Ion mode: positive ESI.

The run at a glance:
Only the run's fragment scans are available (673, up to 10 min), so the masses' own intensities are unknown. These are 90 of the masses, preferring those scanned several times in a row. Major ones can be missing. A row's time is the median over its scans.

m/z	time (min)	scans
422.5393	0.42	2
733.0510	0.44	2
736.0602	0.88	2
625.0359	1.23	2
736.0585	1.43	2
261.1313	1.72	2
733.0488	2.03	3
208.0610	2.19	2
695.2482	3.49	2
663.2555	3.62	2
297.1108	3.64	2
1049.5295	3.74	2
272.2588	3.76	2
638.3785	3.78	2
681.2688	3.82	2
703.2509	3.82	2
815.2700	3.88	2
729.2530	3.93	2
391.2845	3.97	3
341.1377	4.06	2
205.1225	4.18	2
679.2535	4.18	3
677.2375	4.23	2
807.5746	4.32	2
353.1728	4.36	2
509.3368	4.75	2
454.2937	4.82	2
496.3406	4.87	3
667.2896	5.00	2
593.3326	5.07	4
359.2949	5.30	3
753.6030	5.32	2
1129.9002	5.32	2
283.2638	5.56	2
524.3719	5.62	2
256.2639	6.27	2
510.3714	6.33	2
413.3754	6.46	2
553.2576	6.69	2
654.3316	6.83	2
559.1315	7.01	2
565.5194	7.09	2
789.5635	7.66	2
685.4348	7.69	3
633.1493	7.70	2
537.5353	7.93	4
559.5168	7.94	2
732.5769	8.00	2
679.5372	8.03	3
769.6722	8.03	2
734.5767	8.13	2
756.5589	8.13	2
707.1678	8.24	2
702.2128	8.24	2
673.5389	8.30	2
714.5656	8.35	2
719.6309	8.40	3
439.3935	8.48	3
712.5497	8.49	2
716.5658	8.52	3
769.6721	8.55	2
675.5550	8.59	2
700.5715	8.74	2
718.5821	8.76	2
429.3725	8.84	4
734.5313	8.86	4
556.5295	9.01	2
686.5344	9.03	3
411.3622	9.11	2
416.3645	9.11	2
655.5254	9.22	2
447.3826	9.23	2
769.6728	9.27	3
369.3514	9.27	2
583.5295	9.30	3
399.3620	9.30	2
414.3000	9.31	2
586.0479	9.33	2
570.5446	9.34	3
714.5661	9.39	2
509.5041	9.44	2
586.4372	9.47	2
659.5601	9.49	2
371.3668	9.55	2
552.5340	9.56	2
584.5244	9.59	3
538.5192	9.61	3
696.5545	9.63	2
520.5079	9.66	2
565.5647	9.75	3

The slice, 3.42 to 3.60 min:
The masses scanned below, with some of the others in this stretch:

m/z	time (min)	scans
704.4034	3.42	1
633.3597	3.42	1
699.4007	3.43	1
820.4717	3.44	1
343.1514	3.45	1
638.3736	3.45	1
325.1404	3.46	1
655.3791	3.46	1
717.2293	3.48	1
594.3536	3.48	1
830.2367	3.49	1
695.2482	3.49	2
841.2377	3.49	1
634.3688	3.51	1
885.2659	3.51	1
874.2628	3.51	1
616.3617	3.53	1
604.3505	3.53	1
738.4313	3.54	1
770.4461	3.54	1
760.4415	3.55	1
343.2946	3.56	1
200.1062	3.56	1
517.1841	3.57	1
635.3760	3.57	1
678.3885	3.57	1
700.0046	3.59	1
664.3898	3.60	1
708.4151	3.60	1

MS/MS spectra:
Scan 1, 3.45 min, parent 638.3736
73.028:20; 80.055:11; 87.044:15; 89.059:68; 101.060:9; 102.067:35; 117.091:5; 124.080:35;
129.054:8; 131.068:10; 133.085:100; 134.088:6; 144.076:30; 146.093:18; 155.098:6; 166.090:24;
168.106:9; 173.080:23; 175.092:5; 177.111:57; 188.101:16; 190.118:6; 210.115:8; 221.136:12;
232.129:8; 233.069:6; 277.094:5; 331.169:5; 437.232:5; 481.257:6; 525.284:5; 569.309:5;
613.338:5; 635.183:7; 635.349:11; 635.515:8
By mass alone: 89.059 C4H9O2+, 87.044 C4H7O2+, 73.028 C3H5O2+. Commonly read as 89.059 (polyethylene glycol unit), though other structures fit.

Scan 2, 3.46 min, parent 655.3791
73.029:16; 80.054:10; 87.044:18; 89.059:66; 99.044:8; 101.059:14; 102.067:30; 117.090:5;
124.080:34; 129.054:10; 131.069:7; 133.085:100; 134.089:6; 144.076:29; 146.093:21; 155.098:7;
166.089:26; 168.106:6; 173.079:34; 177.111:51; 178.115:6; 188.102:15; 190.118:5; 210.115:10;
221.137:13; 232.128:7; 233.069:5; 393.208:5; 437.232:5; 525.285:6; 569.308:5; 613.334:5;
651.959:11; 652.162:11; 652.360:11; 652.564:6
By mass alone: 144.076 C5H10N3O2+, 99.044 C5H7O2+, 89.059 C4H9O2+, 87.044 C4H7O2+, 73.029 C3H5O2+. Commonly read as 89.059 (polyethylene glycol unit), though other structures fit.

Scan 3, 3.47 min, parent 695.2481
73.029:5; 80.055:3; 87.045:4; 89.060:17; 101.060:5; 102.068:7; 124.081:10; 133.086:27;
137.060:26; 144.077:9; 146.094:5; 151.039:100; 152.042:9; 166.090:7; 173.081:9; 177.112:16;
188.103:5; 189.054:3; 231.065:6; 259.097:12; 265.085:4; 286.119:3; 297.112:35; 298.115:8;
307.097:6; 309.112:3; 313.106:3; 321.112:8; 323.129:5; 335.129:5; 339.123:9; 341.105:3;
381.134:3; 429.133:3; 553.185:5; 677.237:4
Ion formula C40H39O11+; adduct and structure open.
Fragment ions: 677.237 = C40H37O10+ loss of H2O; 553.185 = C33H29O8+ loss of C7H10O3; 339.123 = C20H19O5+; 335.129 = C21H19O4+; 323.129 = C20H19O4+; 321.112 = C20H17O4+; 307.097 = C19H15O4+; 297.112 = C18H17O4+; 265.085 = C17H13O3+; 259.097 = C15H15O4+; 231.065 = C13H11O4+; 173.081 = C8H13O4+; 151.039 = C8H7O3+; 137.060 = C8H9O2+; 101.060 = C5H9O2+; 73.029 = C3H5O2+

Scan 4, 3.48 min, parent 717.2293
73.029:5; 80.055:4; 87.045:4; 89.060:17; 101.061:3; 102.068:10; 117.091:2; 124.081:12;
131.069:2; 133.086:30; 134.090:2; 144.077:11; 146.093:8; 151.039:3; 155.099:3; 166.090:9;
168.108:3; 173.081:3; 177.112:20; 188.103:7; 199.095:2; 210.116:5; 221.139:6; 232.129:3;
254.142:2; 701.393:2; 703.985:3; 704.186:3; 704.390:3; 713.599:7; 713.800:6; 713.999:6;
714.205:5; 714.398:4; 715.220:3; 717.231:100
Ion formula C40H38NaO11+; adduct and structure open. Another ion of the same compound would help confirm this.
Fragment ions: 717.231 = C40H38NaO11+ precursor; 199.095 = C8H16NaO4+; 173.081 = C8H13O4+; 151.039 = C8H7O3+; 117.091 = C6H13O2+; 87.045 = C4H7O2+; 73.029 = C3H5O2+

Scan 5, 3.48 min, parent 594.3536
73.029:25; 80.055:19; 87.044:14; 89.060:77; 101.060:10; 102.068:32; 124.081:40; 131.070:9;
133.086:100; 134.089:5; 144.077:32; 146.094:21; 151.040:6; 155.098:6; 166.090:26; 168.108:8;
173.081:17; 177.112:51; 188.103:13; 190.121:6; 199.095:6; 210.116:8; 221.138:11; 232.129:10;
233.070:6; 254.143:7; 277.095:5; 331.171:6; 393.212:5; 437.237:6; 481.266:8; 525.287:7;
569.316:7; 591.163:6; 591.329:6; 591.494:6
By mass alone: 133.086 C6H13O3+, 101.060 C5H9O2+, 89.060 C4H9O2+, 87.044 C4H7O2+, 73.029 C3H5O2+. Commonly read as 133.086 (polyethylene glycol unit), 89.060 (polyethylene glycol unit), though other structures fit.

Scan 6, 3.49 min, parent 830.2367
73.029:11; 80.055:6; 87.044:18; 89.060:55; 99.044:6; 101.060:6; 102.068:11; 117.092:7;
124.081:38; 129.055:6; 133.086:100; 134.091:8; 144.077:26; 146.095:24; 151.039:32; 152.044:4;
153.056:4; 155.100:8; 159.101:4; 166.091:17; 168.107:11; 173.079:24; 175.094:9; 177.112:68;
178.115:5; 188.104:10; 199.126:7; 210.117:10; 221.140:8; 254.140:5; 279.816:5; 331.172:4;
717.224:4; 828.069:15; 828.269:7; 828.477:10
By mass alone: 129.055 C6H9O3+, 117.092 C6H13O2+, 99.044 C5H7O2+, 89.060 C4H9O2+, 87.044 C4H7O2+, 73.029 C3H5O2+. Commonly read as 89.060 (polyethylene glycol unit), though other structures fit.

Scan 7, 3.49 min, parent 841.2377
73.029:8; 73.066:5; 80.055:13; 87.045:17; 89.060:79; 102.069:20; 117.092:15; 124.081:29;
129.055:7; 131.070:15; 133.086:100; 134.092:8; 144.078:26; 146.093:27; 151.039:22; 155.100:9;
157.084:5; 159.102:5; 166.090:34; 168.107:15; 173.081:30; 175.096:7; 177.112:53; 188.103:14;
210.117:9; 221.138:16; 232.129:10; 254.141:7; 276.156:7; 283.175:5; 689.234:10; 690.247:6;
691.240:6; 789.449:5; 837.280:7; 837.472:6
By mass alone: 159.102 C8H15O3+, 133.086 C6H13O3+, 129.055 C6H9O3+, 117.092 C6H13O2+, 89.060 C4H9O2+, 87.045 C4H7O2+, 73.029 C3H5O2+. Commonly read as 133.086 (polyethylene glycol unit), 89.060 (polyethylene glycol unit), though other structures fit.

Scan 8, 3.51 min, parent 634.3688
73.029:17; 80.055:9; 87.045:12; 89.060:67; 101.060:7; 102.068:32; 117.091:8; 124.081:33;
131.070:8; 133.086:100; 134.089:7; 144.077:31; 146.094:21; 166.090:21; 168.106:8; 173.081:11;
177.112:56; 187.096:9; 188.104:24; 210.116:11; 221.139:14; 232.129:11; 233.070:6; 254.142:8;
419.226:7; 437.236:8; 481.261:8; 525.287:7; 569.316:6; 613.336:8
By mass alone: 144.077 C5H10N3O2+, 101.060 C5H9O2+, 89.060 C4H9O2+, 87.045 C4H7O2+, 73.029 C3H5O2+. Commonly read as 89.060 (polyethylene glycol unit), though other structures fit.

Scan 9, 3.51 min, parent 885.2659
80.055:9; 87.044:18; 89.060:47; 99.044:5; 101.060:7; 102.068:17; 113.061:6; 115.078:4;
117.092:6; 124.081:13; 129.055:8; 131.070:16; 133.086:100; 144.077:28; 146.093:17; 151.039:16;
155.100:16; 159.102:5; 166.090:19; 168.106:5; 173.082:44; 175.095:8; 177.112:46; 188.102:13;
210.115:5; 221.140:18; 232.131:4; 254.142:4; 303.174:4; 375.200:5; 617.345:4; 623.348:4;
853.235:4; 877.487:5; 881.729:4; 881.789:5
By mass alone: 159.102 C8H15O3+, 133.086 C6H13O3+, 129.055 C6H9O3+, 117.092 C6H13O2+, 113.061 C6H9O2+, 101.060 C5H9O2+, 89.060 C4H9O2+, 87.044 C4H7O2+. Commonly read as 133.086 (polyethylene glycol unit), 89.060 (polyethylene glycol unit), though other structures fit.

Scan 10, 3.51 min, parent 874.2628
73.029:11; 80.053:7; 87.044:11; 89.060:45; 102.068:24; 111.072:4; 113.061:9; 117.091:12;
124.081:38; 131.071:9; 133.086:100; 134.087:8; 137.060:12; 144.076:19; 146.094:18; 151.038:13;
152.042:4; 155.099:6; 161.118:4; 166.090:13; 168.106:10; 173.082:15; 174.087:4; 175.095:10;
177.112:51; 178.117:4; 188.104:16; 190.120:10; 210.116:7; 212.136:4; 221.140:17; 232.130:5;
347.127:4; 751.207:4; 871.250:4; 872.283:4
By mass alone: 144.076 C5H10N3O2+, 131.071 C6H11O3+, 89.060 C4H9O2+, 87.044 C4H7O2+, 73.029 C3H5O2+. Commonly read as 89.060 (polyethylene glycol unit), though other structures fit.

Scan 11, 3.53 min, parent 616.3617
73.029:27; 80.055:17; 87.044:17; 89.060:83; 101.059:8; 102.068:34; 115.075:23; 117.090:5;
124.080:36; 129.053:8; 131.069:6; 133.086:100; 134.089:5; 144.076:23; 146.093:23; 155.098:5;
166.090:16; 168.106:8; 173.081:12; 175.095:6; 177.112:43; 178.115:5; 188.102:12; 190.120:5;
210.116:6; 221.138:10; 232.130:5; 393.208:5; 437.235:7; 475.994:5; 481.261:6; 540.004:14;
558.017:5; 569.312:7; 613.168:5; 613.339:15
By mass alone: 144.076 C5H10N3O2+, 89.060 C4H9O2+, 87.044 C4H7O2+, 73.029 C3H5O2+. Commonly read as 89.060 (polyethylene glycol unit), though other structures fit.

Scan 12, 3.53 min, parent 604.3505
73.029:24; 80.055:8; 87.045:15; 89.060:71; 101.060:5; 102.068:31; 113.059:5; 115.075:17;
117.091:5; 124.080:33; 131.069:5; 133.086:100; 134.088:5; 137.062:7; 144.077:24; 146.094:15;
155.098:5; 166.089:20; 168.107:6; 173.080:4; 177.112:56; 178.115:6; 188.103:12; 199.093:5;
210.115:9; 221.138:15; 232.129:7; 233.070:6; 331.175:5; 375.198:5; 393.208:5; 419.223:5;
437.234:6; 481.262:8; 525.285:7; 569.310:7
By mass alone: 144.077 C5H10N3O2+, 89.060 C4H9O2+, 87.045 C4H7O2+, 73.029 C3H5O2+. Commonly read as 89.060 (polyethylene glycol unit), though other structures fit.

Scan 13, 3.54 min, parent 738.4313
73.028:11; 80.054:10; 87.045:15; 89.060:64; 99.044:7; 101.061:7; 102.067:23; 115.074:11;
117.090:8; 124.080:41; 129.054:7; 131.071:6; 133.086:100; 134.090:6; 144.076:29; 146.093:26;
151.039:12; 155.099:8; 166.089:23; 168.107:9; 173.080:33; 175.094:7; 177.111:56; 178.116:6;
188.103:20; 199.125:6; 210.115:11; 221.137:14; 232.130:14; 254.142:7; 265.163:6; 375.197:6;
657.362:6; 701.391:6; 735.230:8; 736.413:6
By mass alone: 131.071 C6H11O3+, 89.060 C4H9O2+, 87.045 C4H7O2+, 73.028 C3H5O2+. Commonly read as 89.060 (polyethylene glycol unit), though other structures fit.

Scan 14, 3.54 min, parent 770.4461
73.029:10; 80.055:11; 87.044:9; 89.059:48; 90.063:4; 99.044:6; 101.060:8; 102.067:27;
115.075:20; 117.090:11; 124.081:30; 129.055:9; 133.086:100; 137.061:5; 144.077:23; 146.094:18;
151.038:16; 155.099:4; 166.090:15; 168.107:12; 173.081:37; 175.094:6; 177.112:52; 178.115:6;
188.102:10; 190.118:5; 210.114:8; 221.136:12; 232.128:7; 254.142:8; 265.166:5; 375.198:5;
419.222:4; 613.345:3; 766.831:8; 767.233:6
By mass alone: 144.077 C5H10N3O2+, 99.044 C5H7O2+, 89.059 C4H9O2+, 87.044 C4H7O2+, 73.029 C3H5O2+. Commonly read as 89.059 (polyethylene glycol unit), though other structures fit.

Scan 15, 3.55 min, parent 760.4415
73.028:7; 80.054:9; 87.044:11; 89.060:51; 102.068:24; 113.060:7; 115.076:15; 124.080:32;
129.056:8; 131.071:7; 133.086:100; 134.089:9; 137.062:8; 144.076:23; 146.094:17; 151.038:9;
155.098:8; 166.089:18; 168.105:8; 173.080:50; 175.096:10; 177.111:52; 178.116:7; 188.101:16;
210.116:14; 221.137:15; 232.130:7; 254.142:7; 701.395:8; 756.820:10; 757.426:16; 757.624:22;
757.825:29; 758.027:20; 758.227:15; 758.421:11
By mass alone: 131.071 C6H11O3+, 115.076 C6H11O2+, 89.060 C4H9O2+, 87.044 C4H7O2+, 73.028 C3H5O2+. Commonly read as 89.060 (polyethylene glycol unit), though other structures fit.

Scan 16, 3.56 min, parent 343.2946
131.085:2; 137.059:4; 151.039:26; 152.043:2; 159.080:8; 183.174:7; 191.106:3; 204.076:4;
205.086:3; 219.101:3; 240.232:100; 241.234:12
Ion formula C19H39N2O3+; adduct and structure open. Class: Carboxylic acids and derivatives.
Fragment ions: 240.232 = C15H30NO+ loss of C4H9NO2; 183.174 = C12H23O+ loss of C7H16N2O2; 159.080 = C11H11O+

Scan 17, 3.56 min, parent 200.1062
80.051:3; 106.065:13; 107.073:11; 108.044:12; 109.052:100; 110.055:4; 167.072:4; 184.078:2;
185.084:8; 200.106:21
Tentatively 3-(4-methylanilino)phenol, Cc1ccc(Nc2cccc(O)c2)cc1 or a related isomer (C13H13NO, [M+H]+). Class: Benzene and substituted derivatives.
Fragment ions: 200.106 = C13H14NO+ precursor; 109.052 = C6H7NO+•; 108.044 = C6H6NO+ loss of C7H8; 107.073 = C7H9N+•; 106.065 = C7H8N+ loss of C6H6O

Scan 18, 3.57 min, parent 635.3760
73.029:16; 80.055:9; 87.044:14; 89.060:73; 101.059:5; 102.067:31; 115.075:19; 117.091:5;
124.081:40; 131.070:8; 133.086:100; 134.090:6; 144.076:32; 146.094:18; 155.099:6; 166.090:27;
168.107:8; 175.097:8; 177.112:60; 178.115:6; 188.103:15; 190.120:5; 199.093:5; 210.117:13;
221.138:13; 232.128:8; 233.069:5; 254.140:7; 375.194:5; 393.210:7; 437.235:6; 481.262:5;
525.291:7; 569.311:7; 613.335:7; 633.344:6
By mass alone: 144.076 C5H10N3O2+, 89.060 C4H9O2+, 87.044 C4H7O2+, 73.029 C3H5O2+. Commonly read as 89.060 (polyethylene glycol unit), though other structures fit.

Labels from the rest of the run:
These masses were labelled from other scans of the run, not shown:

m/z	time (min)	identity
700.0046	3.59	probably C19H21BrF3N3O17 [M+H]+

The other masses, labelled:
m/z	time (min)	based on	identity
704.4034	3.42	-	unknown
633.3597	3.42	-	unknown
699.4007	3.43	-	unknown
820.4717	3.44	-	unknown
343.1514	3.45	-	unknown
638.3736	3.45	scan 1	unknown
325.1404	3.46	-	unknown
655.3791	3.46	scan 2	unknown
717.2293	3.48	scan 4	probably C40H38NaO11+
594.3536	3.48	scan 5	unknown
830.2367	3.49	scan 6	unknown
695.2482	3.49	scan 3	C40H39O11+
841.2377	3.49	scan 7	unknown
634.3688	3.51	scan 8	unknown
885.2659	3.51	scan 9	unknown
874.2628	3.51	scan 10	unknown
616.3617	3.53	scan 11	unknown
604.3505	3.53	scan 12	unknown
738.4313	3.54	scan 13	unknown
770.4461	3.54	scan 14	unknown
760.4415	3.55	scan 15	unknown
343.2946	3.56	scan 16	C19H39N2O3+
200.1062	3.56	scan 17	tentatively 3-(4-methylanilino)phenol or an isomer, C13H13NO [M+H]+
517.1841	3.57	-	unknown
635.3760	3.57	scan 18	unknown
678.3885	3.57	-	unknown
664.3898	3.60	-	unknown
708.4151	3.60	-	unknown